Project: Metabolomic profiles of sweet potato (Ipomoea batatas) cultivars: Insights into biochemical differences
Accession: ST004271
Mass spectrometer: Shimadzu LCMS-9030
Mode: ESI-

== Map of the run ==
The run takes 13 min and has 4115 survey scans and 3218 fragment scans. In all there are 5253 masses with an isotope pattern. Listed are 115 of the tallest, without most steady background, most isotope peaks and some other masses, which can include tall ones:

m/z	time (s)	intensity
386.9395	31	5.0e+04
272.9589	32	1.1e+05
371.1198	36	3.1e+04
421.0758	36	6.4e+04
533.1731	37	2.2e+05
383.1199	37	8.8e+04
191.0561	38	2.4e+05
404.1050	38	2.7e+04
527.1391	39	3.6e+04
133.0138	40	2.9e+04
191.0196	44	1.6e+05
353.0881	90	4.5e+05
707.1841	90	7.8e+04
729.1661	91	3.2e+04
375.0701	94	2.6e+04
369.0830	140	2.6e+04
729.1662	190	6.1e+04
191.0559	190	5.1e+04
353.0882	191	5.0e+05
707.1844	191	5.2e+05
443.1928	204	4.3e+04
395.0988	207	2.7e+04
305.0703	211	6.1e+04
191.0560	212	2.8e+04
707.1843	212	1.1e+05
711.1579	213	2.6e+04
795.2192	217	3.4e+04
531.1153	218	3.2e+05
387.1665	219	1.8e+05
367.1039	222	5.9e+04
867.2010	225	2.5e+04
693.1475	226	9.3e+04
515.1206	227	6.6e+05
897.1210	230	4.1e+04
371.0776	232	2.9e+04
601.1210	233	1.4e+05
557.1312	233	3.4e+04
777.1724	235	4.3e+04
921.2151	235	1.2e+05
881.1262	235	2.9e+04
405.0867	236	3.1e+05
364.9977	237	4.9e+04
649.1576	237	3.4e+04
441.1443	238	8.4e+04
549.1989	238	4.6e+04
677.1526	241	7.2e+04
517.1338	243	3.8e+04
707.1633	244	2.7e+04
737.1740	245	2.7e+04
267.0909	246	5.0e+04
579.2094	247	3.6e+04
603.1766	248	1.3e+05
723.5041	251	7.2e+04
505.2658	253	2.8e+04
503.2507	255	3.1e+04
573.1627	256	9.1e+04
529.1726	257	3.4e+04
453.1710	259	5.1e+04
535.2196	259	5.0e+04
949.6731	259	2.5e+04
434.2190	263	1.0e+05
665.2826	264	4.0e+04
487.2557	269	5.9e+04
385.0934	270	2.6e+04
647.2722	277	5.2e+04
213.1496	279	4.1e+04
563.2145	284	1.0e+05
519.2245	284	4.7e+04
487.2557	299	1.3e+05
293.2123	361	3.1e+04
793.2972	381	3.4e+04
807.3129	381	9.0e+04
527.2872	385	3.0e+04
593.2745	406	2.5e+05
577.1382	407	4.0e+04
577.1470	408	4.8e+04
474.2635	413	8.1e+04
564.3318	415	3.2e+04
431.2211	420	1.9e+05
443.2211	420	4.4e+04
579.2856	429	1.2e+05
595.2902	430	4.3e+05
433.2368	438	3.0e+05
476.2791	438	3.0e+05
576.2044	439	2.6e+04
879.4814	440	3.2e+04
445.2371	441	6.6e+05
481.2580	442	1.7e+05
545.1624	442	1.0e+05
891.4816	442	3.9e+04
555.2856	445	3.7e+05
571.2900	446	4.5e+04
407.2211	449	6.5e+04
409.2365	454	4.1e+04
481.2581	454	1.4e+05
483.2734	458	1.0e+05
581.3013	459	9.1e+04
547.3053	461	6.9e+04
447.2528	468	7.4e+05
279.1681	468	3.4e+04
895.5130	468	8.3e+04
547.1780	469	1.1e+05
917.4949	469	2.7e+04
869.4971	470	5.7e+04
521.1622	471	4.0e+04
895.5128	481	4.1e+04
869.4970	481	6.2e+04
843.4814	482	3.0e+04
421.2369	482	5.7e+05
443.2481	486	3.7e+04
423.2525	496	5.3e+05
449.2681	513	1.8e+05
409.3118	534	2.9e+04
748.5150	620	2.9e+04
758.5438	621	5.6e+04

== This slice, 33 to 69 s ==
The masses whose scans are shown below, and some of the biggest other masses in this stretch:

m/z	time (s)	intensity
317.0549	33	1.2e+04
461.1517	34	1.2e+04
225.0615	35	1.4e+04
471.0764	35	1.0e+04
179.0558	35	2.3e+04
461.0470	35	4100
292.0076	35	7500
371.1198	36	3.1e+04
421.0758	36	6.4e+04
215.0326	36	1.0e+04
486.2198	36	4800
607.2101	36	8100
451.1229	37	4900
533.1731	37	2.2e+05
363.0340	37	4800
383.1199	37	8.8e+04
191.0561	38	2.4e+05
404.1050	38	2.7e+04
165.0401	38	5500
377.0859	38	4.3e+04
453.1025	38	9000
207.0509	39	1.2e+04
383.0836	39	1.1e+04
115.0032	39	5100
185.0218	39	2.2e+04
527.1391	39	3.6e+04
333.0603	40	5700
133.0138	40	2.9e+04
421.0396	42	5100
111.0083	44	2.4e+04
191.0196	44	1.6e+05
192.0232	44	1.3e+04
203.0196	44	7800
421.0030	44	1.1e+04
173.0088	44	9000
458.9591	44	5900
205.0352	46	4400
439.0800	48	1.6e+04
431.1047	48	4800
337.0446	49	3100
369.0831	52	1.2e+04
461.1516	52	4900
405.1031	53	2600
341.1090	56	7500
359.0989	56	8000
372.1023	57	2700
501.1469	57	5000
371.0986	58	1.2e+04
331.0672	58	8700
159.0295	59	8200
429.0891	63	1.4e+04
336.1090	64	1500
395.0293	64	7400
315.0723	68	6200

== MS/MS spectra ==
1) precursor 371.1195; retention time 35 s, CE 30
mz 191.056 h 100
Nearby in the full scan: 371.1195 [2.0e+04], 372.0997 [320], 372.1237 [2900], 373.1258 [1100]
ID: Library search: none. Ranked ion formulas (unconfirmed): C14H19N4O8- 0.08. Mass differences fit C6H12O6 to 191.056.

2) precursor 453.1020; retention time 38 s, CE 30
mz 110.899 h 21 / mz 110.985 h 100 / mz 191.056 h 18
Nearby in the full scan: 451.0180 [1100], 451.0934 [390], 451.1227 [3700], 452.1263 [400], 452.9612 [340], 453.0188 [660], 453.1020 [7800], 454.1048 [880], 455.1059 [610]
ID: Ion formula probably C13H26O15P-. (p = 0.54).
Peak assignments: 191.056 C7H11O6- | 110.985 CH4O4P-

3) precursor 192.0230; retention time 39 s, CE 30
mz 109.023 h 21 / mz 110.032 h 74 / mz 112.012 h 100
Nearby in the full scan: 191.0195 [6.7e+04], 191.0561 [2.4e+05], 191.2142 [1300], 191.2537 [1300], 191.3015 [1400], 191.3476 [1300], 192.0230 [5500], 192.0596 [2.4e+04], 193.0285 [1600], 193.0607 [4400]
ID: Composition C6H7O7-; not identified further. The selected precursor is its M+1 isotope peak. The spectrum may be mixed.

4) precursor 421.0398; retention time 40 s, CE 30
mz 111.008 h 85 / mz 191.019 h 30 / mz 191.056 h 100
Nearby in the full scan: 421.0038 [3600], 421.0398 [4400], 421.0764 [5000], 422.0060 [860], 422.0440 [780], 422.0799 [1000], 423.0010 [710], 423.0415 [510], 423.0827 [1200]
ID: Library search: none. Ranked ion formulas (unconfirmed): C22H13O7S- 0.10. Fragments with one fitting formula: 111.008 C5H3O3-. The spectrum may be mixed.

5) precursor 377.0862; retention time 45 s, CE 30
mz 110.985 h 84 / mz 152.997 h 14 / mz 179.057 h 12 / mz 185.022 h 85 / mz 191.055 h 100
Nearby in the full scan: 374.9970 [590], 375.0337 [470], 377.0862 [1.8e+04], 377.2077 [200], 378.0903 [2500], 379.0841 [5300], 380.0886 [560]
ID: Ion formula probably C11H22O12P-. This scan alone may not settle the call. (p = 0.70).
Peak assignments: 191.055 C7H11O6- | 185.022 C4H10O6P- | 110.985 CH4O4P-

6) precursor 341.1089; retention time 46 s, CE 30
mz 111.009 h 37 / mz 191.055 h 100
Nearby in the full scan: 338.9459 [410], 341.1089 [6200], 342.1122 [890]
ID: Ion formula probably C12H21O11-. (p = 0.78).
Peak assignments: 191.055 C7H11O6- | 111.009 C5H3O3-

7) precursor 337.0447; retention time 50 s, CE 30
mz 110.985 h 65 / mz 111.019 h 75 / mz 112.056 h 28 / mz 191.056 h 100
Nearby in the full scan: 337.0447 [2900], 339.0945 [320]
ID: Composition C10H14N2O9P-; not identified further. This scan alone may not settle the call. (p = 0.91).
Peak assignments: 191.056 C7H11O6- | 111.019 C4H3N2O2- | 110.985 CH4O4P-
Ranked candidates for C10H15N2O9P [M-H]-: COP(=O)(O)OCC1OC(n2ccc(=O)[nH]c2=O)C(O)C1O, p=10% | COC1C(O)C(COP(=O)(O)O)OC1n1ccc(=O)[nH]c1=O, p=4% | CC1(OCP(=O)(O)O)OC(n2ccc(=O)[nH]c2=O)C(O)C1O, p=3% | COP(=O)(O)OC1C(CO)OC(n2ccc(=O)[nH]c2=O)C1O, p=3% | not listed, p=80%

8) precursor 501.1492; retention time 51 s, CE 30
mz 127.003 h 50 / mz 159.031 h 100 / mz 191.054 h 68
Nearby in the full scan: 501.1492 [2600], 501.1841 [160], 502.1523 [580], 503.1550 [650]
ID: Ion formula probably C18H29O16-. This scan alone may not settle the call.

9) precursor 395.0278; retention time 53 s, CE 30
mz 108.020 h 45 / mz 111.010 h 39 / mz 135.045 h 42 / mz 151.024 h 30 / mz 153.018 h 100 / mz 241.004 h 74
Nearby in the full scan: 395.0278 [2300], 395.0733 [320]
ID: Composition C13H15O12S-; not identified further. This scan alone may not settle the call.

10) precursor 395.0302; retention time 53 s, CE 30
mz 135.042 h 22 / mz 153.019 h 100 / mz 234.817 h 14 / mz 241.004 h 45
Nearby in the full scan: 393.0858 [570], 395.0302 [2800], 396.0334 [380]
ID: Composition C13H15O12S-; not identified further. This scan alone may not settle the call. (p = 0.97).
Peak assignments: 153.019 C7H5O4-

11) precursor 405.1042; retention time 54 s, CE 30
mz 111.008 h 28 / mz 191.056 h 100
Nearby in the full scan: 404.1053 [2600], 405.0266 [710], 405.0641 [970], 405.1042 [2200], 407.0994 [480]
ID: Ion formula probably C14H22NaO12-. This ion alone may not settle the call. (p = 0.76).
Peak assignments: 191.056 C7H11O6- | 111.008 C5H3O3-

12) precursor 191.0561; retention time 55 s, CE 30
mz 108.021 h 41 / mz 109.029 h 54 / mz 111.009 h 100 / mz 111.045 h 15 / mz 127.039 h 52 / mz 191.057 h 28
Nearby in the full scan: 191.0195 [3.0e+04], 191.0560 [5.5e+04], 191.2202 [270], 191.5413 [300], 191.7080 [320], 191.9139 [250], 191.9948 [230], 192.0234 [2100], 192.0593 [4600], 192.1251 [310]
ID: Ion formula probably C7H11O6-. (p = 0.55).
Peak assignments: 191.057 C7H11O6- (precursor) | 111.045 C6H7O2- (CH4O4 lost) | 111.009 C5H3O3- | 109.029 C6H5O2- | 108.021 C6H4O2-•
Ranked candidates for C7H12O6 [M-H]-: Quinic acid, O=C(O)C1(O)CC(O)C(O)C(O)C1, p=28% | not listed, p=72%

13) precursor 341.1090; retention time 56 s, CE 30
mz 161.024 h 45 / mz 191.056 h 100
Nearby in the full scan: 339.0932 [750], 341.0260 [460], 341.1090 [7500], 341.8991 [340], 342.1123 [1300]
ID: Ion formula probably C12H21O11-. This scan alone may not settle the call. (p = 0.77).
Peak assignments: 191.056 C7H11O6- | 161.024 C9H5O3-

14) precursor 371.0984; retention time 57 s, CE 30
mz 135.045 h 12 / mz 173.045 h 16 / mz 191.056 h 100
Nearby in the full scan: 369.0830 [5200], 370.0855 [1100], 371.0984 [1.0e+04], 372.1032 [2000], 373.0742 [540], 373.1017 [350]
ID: Likely formula C16H20O10 ([M-H]-, ion C16H19O10-). (p = 0.94). Likely class: Organooxygen compounds.
Peak assignments: 191.056 C7H11O6- | 173.045 C7H9O5- | 135.045 C8H7O2-
Ranked candidates for C16H20O10 [M-H]-: O=C(CC(O)c1ccc(O)c(O)c1)OC1CC(O)(C(=O)O)CC(O)C1O, p=25% | O=C(O)C(Cc1ccc(O)c(O)c1)OC1CC(O)(C(=O)O)CC(O)C1O, p=3% | not listed, p=72%

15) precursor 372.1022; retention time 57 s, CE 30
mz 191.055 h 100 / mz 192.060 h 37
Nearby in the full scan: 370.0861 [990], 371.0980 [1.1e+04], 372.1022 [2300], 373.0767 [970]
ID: Composition C16H19O10-; not identified further. The selected precursor is its M+1 isotope peak.

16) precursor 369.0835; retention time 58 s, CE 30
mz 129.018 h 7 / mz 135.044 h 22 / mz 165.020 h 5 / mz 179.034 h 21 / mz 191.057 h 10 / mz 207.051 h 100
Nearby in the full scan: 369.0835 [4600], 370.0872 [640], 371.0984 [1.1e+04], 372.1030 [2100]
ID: Likely formula C16H18O10 ([M-H]-, ion C16H17O10-). (p = 0.96).
Peak assignments: 207.051 C7H11O7- | 191.057 C7H11O6- | 179.034 C9H7O4- | 165.020 C8H5O4-
Ranked candidates for C16H18O10 [M-H]-: O=C(C=Cc1ccc(O)c(O)c1)OC1CC(O)(C(=O)O)C(O)C(O)C1O, p=13% | O=C(C=Cc1ccc(O)c(O)c1)OC1C(O)C(O)CC(O)(C(=O)O)C1O (in silico), p=6% | not listed, p=81%

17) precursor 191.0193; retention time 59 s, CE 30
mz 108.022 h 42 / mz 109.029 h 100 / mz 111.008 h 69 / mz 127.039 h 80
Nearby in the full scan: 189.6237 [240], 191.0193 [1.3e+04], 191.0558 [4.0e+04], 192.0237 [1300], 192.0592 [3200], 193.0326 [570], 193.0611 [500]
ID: Ion formula probably C6H7O7-. The spectrum may be mixed.

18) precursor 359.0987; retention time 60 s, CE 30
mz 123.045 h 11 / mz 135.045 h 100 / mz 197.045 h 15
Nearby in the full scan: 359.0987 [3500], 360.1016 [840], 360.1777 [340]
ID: Ion formula probably C15H19O10-. (p = 0.60).
Peak assignments: 197.045 C9H9O5- | 135.045 C8H7O2- | 123.045 C7H7O2-

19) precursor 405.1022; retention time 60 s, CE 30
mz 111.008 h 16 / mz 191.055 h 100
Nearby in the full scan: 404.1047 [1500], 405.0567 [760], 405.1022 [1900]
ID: Ion formula probably C16H21O12-. This ion alone may not settle the call. (p = 0.85).
Peak assignments: 191.055 C7H11O6- | 111.008 C5H3O3-

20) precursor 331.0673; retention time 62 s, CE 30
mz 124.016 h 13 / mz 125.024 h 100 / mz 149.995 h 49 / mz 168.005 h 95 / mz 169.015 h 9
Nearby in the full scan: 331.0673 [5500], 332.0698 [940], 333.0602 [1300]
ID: Likely formula C13H16O10 ([M-H]-, ion C13H15O10-). (p = 0.96).
Peak assignments: 169.015 C7H5O5- | 168.005 C7H4O5-• | 125.024 C6H5O3- | 124.016 C6H4O3-•

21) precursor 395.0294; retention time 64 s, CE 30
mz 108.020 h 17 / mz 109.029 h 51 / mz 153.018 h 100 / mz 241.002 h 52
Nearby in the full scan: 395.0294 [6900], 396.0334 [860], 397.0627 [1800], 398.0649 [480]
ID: Composition C13H15O12S-; not identified further. (p = 0.99).
Peak assignments: 241.002 C6H9O8S- | 153.018 C7H5O4- | 109.029 C6H5O2-

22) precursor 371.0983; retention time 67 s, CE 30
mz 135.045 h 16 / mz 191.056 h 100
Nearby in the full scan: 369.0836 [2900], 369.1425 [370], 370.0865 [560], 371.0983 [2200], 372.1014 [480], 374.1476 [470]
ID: Likely formula C16H20O10 ([M-H]-, ion C16H19O10-). (p = 0.94). Likely class: Organooxygen compounds.
Peak assignments: 191.056 C7H11O6- | 135.045 C8H7O2-
Ranked candidates for C16H20O10 [M-H]-: O=C(CC(O)c1ccc(O)c(O)c1)OC1CC(O)(C(=O)O)CC(O)C1O, p=25% | O=C(O)C(Cc1ccc(O)c(O)c1)OC1CC(O)(C(=O)O)CC(O)C1O, p=3% | not listed, p=72%

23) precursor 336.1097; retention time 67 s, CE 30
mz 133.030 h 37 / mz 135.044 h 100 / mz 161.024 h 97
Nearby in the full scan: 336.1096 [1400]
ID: Composition C16H18NO7-; not identified further. (p = 0.95).
Peak assignments: 161.024 C9H5O3- | 133.030 C8H5O2-

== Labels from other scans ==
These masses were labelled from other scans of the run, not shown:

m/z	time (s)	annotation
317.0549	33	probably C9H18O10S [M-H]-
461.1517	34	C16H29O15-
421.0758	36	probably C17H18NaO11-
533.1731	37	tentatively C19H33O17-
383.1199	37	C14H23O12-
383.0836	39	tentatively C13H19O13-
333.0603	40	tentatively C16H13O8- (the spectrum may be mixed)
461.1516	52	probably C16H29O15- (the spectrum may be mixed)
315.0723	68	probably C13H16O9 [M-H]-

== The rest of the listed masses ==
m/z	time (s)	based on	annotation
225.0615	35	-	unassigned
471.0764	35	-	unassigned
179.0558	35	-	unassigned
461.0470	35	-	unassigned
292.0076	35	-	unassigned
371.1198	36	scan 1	unassigned
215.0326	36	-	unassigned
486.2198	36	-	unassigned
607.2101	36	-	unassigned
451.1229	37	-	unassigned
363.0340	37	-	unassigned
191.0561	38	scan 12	tentatively C7H11O6-
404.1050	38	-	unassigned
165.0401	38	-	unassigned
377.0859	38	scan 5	tentatively C11H22O12P-
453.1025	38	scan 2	tentatively C13H26O15P-
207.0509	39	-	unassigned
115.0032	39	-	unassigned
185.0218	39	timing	probably an in-source fragment of the molecule that gives 377.0859 (tentatively C11H22O12P-)
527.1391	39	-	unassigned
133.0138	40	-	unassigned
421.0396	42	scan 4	unassigned
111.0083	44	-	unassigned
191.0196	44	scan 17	tentatively C6H7O7- (the spectrum may be mixed)
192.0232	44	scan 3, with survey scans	probably an isotope peak of 191.0196
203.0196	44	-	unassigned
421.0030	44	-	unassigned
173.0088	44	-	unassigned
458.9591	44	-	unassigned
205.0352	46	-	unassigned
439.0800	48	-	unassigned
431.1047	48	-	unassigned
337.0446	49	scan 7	probably C10H14N2O9P-
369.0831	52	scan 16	probably C16H18O10 [M-H]-
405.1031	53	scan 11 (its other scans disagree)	tentatively C14H22NaO12-
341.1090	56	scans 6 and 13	tentatively C12H21O11-
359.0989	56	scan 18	tentatively C15H19O10-
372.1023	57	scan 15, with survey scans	probably an isotope peak of 371.0986
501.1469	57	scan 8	tentatively C18H29O16-
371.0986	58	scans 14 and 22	probably C16H20O10 [M-H]-
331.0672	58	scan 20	probably C13H16O10 [M-H]-
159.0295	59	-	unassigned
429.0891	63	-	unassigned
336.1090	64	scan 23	C16H18NO7-
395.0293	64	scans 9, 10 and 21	probably C13H15O12S-